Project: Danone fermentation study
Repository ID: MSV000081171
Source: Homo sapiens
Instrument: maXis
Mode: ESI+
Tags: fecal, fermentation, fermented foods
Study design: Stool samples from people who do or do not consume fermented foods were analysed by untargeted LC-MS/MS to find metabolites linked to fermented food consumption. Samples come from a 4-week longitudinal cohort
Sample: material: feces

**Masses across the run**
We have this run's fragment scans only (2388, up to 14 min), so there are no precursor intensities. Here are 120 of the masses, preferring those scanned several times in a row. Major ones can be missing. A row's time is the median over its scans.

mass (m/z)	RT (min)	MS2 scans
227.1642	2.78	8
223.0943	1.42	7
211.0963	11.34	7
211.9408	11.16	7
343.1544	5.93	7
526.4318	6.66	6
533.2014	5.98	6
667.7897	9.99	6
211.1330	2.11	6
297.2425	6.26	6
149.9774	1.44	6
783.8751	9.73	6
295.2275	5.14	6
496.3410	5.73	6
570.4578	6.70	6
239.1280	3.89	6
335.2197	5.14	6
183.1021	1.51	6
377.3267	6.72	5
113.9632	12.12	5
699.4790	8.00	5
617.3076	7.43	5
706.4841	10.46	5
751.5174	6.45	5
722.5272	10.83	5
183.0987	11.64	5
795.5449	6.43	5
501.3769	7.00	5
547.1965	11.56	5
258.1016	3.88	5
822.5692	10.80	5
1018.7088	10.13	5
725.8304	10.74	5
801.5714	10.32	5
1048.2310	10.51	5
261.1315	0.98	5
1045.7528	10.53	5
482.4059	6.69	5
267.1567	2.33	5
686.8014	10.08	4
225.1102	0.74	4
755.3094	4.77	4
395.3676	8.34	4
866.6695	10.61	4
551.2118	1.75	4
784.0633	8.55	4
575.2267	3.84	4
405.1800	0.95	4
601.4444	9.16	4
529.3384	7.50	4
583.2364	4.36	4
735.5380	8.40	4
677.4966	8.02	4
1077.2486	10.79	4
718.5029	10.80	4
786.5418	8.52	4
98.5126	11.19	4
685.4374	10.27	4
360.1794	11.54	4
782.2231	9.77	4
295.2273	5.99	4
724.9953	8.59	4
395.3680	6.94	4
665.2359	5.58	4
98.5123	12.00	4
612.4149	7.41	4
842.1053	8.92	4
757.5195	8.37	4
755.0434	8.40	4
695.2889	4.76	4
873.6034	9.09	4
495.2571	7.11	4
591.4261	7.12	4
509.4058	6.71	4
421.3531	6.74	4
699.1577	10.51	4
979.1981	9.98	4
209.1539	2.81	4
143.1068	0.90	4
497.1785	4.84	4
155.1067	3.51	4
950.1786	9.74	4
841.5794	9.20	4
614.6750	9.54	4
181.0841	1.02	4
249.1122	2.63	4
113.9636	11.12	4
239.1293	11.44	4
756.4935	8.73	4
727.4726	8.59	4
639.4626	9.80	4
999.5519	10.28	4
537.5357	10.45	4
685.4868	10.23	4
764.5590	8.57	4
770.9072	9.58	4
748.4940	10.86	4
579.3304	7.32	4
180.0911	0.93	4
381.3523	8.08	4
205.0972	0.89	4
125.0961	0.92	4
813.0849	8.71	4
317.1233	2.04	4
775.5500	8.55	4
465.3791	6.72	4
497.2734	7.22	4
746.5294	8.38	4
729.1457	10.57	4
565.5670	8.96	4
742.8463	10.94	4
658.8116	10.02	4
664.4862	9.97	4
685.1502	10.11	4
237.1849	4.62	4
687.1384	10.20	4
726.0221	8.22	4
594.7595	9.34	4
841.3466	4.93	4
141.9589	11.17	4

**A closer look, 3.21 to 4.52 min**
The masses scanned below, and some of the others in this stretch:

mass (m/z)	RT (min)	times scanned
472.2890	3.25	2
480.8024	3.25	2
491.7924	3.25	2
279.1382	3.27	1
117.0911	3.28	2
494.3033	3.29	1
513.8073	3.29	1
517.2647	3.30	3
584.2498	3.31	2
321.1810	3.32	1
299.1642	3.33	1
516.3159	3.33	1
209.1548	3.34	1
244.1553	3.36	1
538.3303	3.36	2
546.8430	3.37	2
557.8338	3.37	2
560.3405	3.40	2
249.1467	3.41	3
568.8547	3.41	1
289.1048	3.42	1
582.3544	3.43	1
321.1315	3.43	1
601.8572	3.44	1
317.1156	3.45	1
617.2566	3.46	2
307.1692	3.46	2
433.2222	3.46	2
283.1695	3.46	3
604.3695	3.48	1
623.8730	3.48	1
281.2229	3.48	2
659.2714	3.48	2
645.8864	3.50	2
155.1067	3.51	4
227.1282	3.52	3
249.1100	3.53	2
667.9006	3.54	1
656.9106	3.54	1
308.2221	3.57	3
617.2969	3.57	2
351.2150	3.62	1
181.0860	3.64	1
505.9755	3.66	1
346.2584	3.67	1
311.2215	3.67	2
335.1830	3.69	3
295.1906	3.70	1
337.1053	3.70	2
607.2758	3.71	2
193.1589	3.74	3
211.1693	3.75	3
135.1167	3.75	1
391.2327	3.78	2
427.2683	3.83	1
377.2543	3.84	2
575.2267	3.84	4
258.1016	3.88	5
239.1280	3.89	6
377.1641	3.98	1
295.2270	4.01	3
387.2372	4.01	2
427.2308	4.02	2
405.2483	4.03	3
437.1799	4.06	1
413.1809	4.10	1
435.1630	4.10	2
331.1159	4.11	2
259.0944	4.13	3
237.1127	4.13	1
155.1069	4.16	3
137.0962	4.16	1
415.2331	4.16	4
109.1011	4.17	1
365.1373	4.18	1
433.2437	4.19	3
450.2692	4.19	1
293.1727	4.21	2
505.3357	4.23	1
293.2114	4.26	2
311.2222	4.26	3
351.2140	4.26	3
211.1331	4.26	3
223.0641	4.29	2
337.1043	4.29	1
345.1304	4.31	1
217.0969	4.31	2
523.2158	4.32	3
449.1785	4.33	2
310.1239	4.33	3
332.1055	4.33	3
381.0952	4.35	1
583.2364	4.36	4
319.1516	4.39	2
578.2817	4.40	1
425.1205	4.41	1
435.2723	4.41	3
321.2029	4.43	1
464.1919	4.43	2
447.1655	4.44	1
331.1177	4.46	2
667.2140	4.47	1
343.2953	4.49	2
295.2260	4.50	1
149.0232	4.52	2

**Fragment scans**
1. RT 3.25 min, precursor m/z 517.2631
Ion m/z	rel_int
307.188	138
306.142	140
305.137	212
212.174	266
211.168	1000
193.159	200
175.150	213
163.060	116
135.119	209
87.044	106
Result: Ion C25H41O11+, likely [M+H]+ of C25H40O11; structure open. A better scan would help confirm this. Estimated probability 0.75.
Candidates for C25H40O11 [M+H]+, with the chance of each: Gusanlungionoside A, CC1=CC(=O)CC(C)(C)C1C=CC(C)OC1OC(CO)C(O)C(O)C1OC1OC(C)C(O)C(O)C1O 0.12 | Eriojaposide B, CC1=CC(=O)CC(C)(C)C1C=CC(C)OC1OC(COC2OC(C)C(O)C(O)C2O)C(O)C(O)C1O 0.11 | none of these 0.77
Peaks: 211.168: C13H23O2+ | 193.159: C13H21O+ | 163.060: C6H11O5+ | 87.044: C4H7O2+

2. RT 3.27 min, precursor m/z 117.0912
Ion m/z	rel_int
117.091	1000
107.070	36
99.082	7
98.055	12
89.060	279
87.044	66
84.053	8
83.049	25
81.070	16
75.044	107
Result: Ion C6H13O2+, likely [M+H]+ of C6H12O2; structure open. Estimated probability 0.99. Likely class: Fatty Acyls.
Candidates for C6H12O2 [M+H]+, with the chance of each: hexanoate, CCCCCC(=O)O 0.37 | 4-Methylvaleric acid, CC(C)CCC(=O)O 0.07 | 2-Methylvaleric Acid, CCCC(C)C(=O)O 0.04 | 2,2-dimethylbutyric acid, CCC(C)(C)C(=O)O 0.03 | 2-ethylbutyric acid, CCC(CC)C(=O)O 0.03 | none of these 0.46
Peaks: 117.091: precursor | 89.060: C4H9O2+ | 87.044: C4H7O2+ | 83.049: C5H7O+ | 81.070: C6H9+ | 75.044: C3H7O2+

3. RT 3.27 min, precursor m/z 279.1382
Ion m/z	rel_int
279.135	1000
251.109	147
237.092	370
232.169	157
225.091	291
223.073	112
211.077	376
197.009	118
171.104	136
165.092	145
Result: Losses from the precursor: C3H6 to 237.092, C5H8 to 211.077.

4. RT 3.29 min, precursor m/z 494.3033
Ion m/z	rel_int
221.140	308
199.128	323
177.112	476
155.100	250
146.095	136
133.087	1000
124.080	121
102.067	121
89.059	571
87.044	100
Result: Small ions: 133.087 C6H13O3+, 89.059 C4H9O2+, 87.044 C4H7O2+. Often a marker: 133.087 (polyethylene glycol unit), 89.059 (polyethylene glycol unit); isomers are possible.

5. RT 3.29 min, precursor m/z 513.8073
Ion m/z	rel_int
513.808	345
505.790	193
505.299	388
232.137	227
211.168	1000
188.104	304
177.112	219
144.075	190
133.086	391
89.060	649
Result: Small ions: 133.086 C6H13O3+, 89.060 C4H9O2+. Often a marker: 133.086 (polyethylene glycol unit), 89.060 (polyethylene glycol unit); isomers are possible.

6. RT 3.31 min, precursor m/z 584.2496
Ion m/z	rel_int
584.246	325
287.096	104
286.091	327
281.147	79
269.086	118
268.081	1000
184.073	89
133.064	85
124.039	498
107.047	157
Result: Ion C31H38NO10+, likely [M+H]+ of C31H37NO10; structure open. Estimated probability 0.92.
Candidates for C31H37NO10 [M+H]+, with the chance of each: O=C(OCC1OC(OC(CCc2ccc(O)cc2)CC(O)CCc2ccc(O)cc2)C(O)C(O)C1O)c1cccnc1 (in silico) 0.20 | none of these 0.80
Peaks: 584.246: precursor | 286.091: C12H16NO7+ | 268.081: C12H14NO6+ | 124.039: C6H6NO2+

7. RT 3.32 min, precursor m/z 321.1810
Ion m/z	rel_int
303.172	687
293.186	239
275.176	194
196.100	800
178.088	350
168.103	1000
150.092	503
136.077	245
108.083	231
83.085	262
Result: Losses from the precursor: H2O to 303.172, CO to 293.186, CH2O2 to 275.176. Small ions: 83.085 C6H11+.

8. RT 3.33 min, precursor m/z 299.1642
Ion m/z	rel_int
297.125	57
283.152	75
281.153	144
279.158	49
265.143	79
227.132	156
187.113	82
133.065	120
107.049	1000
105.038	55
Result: Ion C19H23O3+, likely [M+H]+ of C19H22O3; structure open. Estimated probability 0.83.
Peaks: 281.153: C19H21O2+ | 133.065: C9H9O+ | 107.049: C7H7O+

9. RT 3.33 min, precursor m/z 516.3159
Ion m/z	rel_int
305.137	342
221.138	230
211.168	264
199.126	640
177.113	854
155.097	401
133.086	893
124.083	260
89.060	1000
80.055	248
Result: Best ion formula, uncertain: C26H46NO9+. A better scan would help confirm this.

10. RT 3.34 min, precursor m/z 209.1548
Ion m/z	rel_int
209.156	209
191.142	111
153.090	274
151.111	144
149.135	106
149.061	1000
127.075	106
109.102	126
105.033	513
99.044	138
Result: Composition C13H21O2+; not identified further. A better scan would help confirm this.

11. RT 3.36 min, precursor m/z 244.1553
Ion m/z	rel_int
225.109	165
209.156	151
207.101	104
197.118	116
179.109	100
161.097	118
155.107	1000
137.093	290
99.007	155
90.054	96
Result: Composition C12H22NO4+; not identified further. A better scan would help confirm this. Estimated probability 0.97.
Peaks: 197.118: C11H17O3+ | 155.107: C9H15O2+ | 99.007: C4H3O3+ | 90.054: C3H8NO2+

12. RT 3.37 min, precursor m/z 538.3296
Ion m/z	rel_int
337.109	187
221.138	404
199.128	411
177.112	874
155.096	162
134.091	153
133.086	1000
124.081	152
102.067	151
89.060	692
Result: Small ions: 133.086 C6H13O3+, 89.060 C4H9O2+. Often a marker: 133.086 (polyethylene glycol unit), 89.060 (polyethylene glycol unit); isomers are possible.

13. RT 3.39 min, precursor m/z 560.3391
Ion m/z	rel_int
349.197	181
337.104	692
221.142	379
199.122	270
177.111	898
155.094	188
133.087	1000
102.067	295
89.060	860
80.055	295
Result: Best ion formula, uncertain: C28H50NO10+. A better scan would help confirm this.

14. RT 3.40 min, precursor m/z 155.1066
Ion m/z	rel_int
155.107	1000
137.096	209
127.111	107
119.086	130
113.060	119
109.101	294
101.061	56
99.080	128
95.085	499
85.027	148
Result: Composition C9H15O2+; not identified further. Estimated probability 1.00.
Peaks: 155.107: precursor | 137.096: C9H13O+ | 127.111: C8H15O+ | 119.086: C9H11+ | 113.060: C6H9O2+ | 109.101: C8H13+ | 99.080: C6H11O+ | 95.085: C7H11+

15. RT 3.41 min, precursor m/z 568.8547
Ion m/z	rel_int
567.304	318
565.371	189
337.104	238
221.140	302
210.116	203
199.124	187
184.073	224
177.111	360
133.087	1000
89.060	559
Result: Small ions: 133.087 C6H13O3+, 89.060 C4H9O2+. Often a marker: 133.087 (polyethylene glycol unit), 89.060 (polyethylene glycol unit); isomers are possible.

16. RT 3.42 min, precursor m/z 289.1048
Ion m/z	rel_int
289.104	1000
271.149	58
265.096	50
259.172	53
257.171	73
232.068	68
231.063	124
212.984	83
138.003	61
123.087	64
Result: Best ion formula, uncertain: C14H18NaO5+.

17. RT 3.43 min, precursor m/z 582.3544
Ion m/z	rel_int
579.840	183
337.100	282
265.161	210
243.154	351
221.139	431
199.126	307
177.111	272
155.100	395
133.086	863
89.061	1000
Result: Small ions: 89.061 C4H9O2+. Often a marker: 89.061 (polyethylene glycol unit); isomers are possible.

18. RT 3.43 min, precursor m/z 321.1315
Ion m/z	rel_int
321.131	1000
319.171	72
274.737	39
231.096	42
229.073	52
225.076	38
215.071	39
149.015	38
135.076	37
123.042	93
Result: Best ion formula, uncertain: C15H22NaO6+. A better scan would help confirm this.

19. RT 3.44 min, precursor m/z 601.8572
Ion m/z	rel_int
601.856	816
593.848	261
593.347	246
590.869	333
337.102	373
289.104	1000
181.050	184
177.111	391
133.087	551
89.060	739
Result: Small ions: 133.087 C6H13O3+, 89.060 C4H9O2+. Often a marker: 133.087 (polyethylene glycol unit), 89.060 (polyethylene glycol unit); isomers are possible.

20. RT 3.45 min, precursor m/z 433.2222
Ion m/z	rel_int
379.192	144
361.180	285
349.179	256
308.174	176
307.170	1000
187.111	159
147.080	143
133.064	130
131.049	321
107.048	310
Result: Ion C24H33O7+, likely [M+H]+ of C24H32O7; structure open. Estimated probability 0.99.
Peaks: 379.192: C24H27O4+ | 361.180: C24H25O3+ | 349.179: C23H25O3+ | 307.170: C21H23O2+ | 147.080: C10H11O+ | 133.064: C9H9O+ | 131.049: C9H7O+ | 107.048: C7H7O+

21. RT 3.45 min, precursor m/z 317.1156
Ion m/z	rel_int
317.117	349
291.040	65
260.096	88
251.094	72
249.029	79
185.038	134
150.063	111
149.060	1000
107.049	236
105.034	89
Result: Ion C15H22ClO5+, likely [M+H]+ of C15H21ClO5; structure open. A better scan would help confirm this. Estimated probability 0.79.
Candidates for C15H21ClO5 [M+H]+, with the chance of each: 2-[2-[2-(2-chloroethoxy)ethoxy]ethoxy]ethyl benzoate, O=C(OCCOCCOCCOCCCl)c1ccccc1 (in silico) 0.10 | none of these 0.90
Peaks: 317.117: precursor | 149.060: C9H9O2+ | 107.049: C7H7O+ | 105.034: C7H5O+

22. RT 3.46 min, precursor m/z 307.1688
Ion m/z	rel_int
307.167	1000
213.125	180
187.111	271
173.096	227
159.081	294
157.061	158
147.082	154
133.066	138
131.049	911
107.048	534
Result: Composition C21H23O2+; not identified further. Estimated probability 0.98.
Peaks: 307.167: precursor | 187.111: C13H15O+ | 173.096: C12H13O+ | 159.081: C11H11O+ | 133.066: C9H9O+ | 131.049: C9H7O+ | 107.048: C7H7O+

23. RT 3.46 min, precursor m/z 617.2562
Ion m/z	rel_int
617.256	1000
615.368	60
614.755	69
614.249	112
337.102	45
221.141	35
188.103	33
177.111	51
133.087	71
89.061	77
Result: Best ion formula, uncertain: C30H42NaO12+. A better scan would help confirm this.

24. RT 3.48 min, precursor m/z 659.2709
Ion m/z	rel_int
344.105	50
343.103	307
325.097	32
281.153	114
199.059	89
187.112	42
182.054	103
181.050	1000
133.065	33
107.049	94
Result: Composition C34H43O13+; not identified further. Estimated probability 0.91.
Peaks: 343.103: C15H19O9+ | 281.153: C19H21O2+ | 187.112: C13H15O+ | 181.050: C9H9O4+ | 107.049: C7H7O+

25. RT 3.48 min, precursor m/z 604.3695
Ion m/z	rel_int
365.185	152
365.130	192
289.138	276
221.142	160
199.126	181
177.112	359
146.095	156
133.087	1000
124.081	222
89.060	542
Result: Composition C30H54NO11+; not identified further. Estimated probability 0.95.
Peaks: 365.130: C14H23NO10+• | 221.142: C13H19NO2+• | 177.112: C8H17O4+ | 133.087: C6H13O3+ | 89.060: C4H9O2+

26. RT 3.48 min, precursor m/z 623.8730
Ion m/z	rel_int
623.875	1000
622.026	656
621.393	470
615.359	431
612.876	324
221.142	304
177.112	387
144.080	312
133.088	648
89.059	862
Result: Small ions: 144.080 C10H10N+, 89.059 C4H9O2+. Often a marker: 89.059 (polyethylene glycol unit); isomers are possible.

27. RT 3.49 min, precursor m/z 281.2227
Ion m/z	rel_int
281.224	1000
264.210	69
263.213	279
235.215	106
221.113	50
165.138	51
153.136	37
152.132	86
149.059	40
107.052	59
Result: Best ion formula, uncertain: C16H29N2O2+.

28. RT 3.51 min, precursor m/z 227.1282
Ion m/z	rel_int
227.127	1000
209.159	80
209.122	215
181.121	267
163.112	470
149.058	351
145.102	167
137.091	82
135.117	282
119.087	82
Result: Composition C12H19O4+; not identified further. A better scan would help confirm this.

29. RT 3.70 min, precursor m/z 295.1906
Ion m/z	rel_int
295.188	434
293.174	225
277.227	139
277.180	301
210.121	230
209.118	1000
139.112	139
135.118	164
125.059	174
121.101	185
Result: Composition C17H27O4+; not identified further. Estimated probability 0.95.
Peaks: 295.188: precursor | 277.180: C17H25O3+ | 209.118: C12H17O3+ | 139.112: C9H15O+ | 135.118: C10H15+ | 125.059: C7H9O2+ | 121.101: C9H13+

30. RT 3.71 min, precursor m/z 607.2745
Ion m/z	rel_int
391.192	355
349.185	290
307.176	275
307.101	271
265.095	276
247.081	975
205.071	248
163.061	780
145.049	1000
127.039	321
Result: Ion C31H43O12+, likely [M+H]+ of C31H42O12; structure open. Estimated probability 0.92.
Peaks: 349.185: C16H29O8+ | 307.176: C14H27O7+ | 307.101: C12H19O9+ | 247.081: C10H15O7+ | 205.071: C8H13O6+ | 163.061: C6H11O5+ | 145.049: C6H9O4+ | 127.039: C6H7O3+

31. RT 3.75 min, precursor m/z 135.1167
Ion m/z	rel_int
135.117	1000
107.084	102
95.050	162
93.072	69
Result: Composition C10H15+; not identified further.

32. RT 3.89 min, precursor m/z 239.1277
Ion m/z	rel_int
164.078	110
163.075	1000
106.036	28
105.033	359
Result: Ion C13H19O4+, likely [M+H]+ of C13H18O4; structure open. Estimated probability 1.00. Likely class: Benzene and substituted derivatives.
Peaks: 163.075: C10H11O2+ | 105.033: C7H5O+

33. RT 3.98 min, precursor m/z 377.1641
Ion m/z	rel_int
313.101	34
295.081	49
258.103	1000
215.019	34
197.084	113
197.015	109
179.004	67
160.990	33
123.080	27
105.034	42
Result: Formula candidates: C18H25N4O3S+, score 0.18.

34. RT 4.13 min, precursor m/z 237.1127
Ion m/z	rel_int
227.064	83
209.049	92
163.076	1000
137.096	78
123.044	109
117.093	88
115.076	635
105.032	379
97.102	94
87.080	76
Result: Ion C13H17O4+, likely [M+H]+ of C13H16O4; structure open. Estimated probability 0.89. Likely class: Benzene and substituted derivatives. A better scan would help confirm this.
Peaks: 163.076: C10H11O2+ | 137.096: C9H13O+ | 123.044: C7H7O2+ | 115.076: C6H11O2+ | 97.102: C7H13+ | 87.080: C5H11O+

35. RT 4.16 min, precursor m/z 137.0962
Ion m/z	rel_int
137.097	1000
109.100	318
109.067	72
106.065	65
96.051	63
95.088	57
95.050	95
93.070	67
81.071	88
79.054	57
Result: Composition C9H13O+; not identified further. Estimated probability 1.00.
Candidates for C9H14O2 [M+H-H2O]+, with the chance of each: Levodione, CC1CC(=O)CC(C)(C)C1=O 0.05 | 6-hydroxy-4,4,6-trimethylcyclohex-2-en-1-one, CC1(C)C=CC(=O)C(C)(O)C1 0.05 | none of these 0.90
Peaks: 137.097: precursor | 109.100: C8H13+ | 95.050: C6H7O+ | 93.070: C7H9+ | 81.071: C6H9+ | 79.054: C6H7+

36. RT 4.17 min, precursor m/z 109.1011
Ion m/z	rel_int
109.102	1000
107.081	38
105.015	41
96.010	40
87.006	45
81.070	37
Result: Composition C8H13+; not identified further. A better scan would help confirm this.

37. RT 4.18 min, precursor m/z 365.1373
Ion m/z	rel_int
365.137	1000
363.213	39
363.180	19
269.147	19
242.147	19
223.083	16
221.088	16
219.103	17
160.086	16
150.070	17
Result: Best ion formula, uncertain: C20H22NaO5+. A better scan would help confirm this.

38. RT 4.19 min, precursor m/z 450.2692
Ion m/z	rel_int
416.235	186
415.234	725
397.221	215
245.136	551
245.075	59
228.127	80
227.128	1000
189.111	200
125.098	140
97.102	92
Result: Best ion formula, uncertain: C21H40NO9+.
Peaks: 415.234: C21H35O8+ | 397.221: C21H33O7+ | 227.128: C12H19O4+ | 189.111: C9H17O4+

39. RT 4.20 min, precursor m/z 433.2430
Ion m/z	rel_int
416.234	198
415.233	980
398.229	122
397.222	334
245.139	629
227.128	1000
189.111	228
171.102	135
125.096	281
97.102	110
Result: Best ion formula, uncertain: C21H37O9+.
Peaks: 415.233: C21H35O8+ | 398.229: C21H34O7+• | 397.222: C21H33O7+ | 245.139: C12H21O5+ | 227.128: C12H19O4+ | 171.102: C9H15O3+ | 125.096: C8H13O+ | 97.102: C7H13+

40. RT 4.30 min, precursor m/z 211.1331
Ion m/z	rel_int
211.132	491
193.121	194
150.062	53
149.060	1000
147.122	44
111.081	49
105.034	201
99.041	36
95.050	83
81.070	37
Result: Ion C12H19O3+, likely [M+H]+ of C12H18O3; structure open. Estimated probability 0.91.
Peaks: 211.132: precursor | 193.121: C12H17O2+ | 149.060: C9H9O2+ | 111.081: C7H11O+ | 105.034: C7H5O+

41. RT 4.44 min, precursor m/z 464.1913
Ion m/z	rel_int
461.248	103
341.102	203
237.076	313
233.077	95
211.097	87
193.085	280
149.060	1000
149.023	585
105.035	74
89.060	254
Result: Ion C23H30NO9+, likely [M+NH4]+ of C23H26O9; structure open. Estimated probability 0.94. Likely class: Benzene and substituted derivatives.
Candidates for C23H26O9 [M+NH4]+, with the chance of each: O=C(OCCOCCOC(=O)c1ccccc1C(=O)OCCOCCO)c1ccccc1 (in silico) 0.23 | none of these 0.77
Peaks: 237.076: C12H13O5+ | 211.097: C11H15O4+ | 193.085: C11H13O3+ | 149.060: C9H9O2+ | 149.023: C8H5O3+ | 89.060: C4H9O2+

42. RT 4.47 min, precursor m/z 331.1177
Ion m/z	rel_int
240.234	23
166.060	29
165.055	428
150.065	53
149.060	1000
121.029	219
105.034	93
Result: Ion C18H19O6+, likely [M+H]+ of C18H18O6; structure open. Estimated probability 0.98. Likely class: Benzene and substituted derivatives.
Candidates for C18H18O6 [M+H]+, with the chance of each: O=C(OCCOCCOC(=O)c1ccc(O)cc1)c1ccccc1 (in silico) 0.17 | O=C(OCCOCCOC(=O)c1ccccc1O)c1ccccc1 (in silico) 0.06 | none of these 0.77
Peaks: 165.055: C9H9O3+ | 149.060: C9H9O2+ | 121.029: C7H5O2+ | 105.034: C7H5O+

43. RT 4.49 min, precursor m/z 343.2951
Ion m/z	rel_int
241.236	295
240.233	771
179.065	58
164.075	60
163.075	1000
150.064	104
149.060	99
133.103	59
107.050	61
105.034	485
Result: Composition C19H39N2O3+; not identified further. Estimated probability 0.99.
Peaks: 240.233: C15H30NO+ | 163.075: C10H11O2+ | 149.060: C9H9O2+ | 107.050: C7H7O+ | 105.034: C7H5O+

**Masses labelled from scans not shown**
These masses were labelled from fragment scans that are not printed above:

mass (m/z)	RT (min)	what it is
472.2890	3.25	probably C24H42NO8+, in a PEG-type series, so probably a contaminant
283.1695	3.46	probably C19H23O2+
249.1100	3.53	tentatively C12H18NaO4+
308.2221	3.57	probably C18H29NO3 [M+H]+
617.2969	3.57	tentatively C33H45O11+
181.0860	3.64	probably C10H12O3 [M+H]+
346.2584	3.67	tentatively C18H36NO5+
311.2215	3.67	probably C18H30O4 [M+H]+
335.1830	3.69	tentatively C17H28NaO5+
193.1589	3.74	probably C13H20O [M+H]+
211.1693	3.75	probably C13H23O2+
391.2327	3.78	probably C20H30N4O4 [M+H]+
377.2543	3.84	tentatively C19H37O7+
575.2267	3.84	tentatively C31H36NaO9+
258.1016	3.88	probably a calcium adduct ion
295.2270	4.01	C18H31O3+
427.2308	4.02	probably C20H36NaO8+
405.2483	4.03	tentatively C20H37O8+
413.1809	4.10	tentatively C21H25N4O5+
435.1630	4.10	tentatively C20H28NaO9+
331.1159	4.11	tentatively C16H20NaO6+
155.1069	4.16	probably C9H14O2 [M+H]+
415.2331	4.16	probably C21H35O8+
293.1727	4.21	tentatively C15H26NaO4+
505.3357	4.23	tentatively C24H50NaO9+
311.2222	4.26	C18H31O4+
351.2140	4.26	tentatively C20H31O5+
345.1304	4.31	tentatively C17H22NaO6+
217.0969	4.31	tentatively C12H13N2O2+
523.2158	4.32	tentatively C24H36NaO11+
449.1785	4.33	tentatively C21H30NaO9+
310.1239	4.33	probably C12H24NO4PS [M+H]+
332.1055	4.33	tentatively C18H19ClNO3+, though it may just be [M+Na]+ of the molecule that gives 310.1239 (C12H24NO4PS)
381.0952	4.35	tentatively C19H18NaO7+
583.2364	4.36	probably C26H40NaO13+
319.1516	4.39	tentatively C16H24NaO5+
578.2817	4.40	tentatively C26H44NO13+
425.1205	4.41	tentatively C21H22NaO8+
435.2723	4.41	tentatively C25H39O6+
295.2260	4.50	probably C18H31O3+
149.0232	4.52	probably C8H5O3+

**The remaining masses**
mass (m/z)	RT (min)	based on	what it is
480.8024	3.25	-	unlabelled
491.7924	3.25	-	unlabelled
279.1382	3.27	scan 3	unlabelled
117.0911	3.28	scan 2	probably C6H12O2 [M+H]+
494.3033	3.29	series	likely an ethoxylated polymer, in a series with steps of C2H4O
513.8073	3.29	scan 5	unlabelled
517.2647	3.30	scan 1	probably C25H40O11 [M+H]+
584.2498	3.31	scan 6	probably C31H37NO10 [M+H]+
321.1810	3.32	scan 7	unlabelled
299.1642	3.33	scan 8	probably C19H22O3 [M+H]+
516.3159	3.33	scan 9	tentatively C26H46NO9+, in a PEG-type series, so probably a contaminant
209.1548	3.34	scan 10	probably C13H21O2+
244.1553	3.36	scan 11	probably C12H22NO4+
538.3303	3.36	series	likely an ethoxylated polymer, in a series with steps of C2H4O
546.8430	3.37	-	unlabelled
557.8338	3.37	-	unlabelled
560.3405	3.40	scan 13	tentatively C28H50NO10+, in a PEG-type series, so probably a contaminant
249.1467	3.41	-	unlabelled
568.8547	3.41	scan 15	unlabelled
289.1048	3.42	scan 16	tentatively C14H18NaO5+
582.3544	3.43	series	likely an ethoxylated polymer, in a series with steps of C2H4O
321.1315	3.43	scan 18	tentatively C15H22NaO6+
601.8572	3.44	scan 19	unlabelled
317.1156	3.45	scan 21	probably C15H21ClO5 [M+H]+
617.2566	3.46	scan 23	tentatively C30H42NaO12+
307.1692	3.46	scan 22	C21H23O2+
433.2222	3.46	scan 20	probably C24H32O7 [M+H]+
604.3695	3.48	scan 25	C30H54NO11+
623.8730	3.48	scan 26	unlabelled
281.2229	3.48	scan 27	tentatively C16H29N2O2+
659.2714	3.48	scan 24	C34H43O13+
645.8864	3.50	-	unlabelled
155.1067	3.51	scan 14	C9H15O2+
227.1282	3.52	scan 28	probably C12H19O4+
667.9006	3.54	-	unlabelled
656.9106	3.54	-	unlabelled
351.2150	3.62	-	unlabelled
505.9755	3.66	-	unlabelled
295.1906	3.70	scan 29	C17H27O4+
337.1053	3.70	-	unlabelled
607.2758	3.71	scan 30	probably C31H42O12 [M+H]+
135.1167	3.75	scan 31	probably C10H15+
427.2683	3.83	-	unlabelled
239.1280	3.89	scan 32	probably C13H18O4 [M+H]+
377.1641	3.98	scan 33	unlabelled
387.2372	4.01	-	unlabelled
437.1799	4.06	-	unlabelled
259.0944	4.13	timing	probably [M+Na]+ of the molecule that gives 237.1127 (C13H16O4)
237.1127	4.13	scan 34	probably C13H16O4 [M+H]+
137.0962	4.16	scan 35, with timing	probably [M+H-H2O]+ of the molecule that gives 155.1069 (C9H14O2)
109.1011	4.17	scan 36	probably C8H13+
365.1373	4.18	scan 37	tentatively C20H22NaO5+
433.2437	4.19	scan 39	tentatively C21H37O9+
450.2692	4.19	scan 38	tentatively C21H40NO9+
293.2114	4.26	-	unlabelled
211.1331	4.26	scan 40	probably C12H18O3 [M+H]+
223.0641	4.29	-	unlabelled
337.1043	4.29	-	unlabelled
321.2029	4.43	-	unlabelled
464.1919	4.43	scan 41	probably C23H26O9 [M+NH4]+
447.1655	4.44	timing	probably [M+H]+ of the molecule that gives 464.1919 (C23H26O9)
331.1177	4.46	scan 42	probably C18H18O6 [M+H]+
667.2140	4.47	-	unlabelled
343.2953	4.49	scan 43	C19H39N2O3+

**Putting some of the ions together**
- At 4.13 min, 2 masses probably come from one molecule, C13H16O4: 237.1127 [M+H]+ and 259.0944 [M+Na]+.
- At 4.16 min, 2 masses probably come from one molecule, C9H14O2: 155.1069 [M+H]+ and 137.0962 [M+H-H2O]+.
- At 4.43 min, 2 masses probably come from one molecule, C23H26O9: 464.1919 [M+NH4]+ and 447.1655 [M+H]+.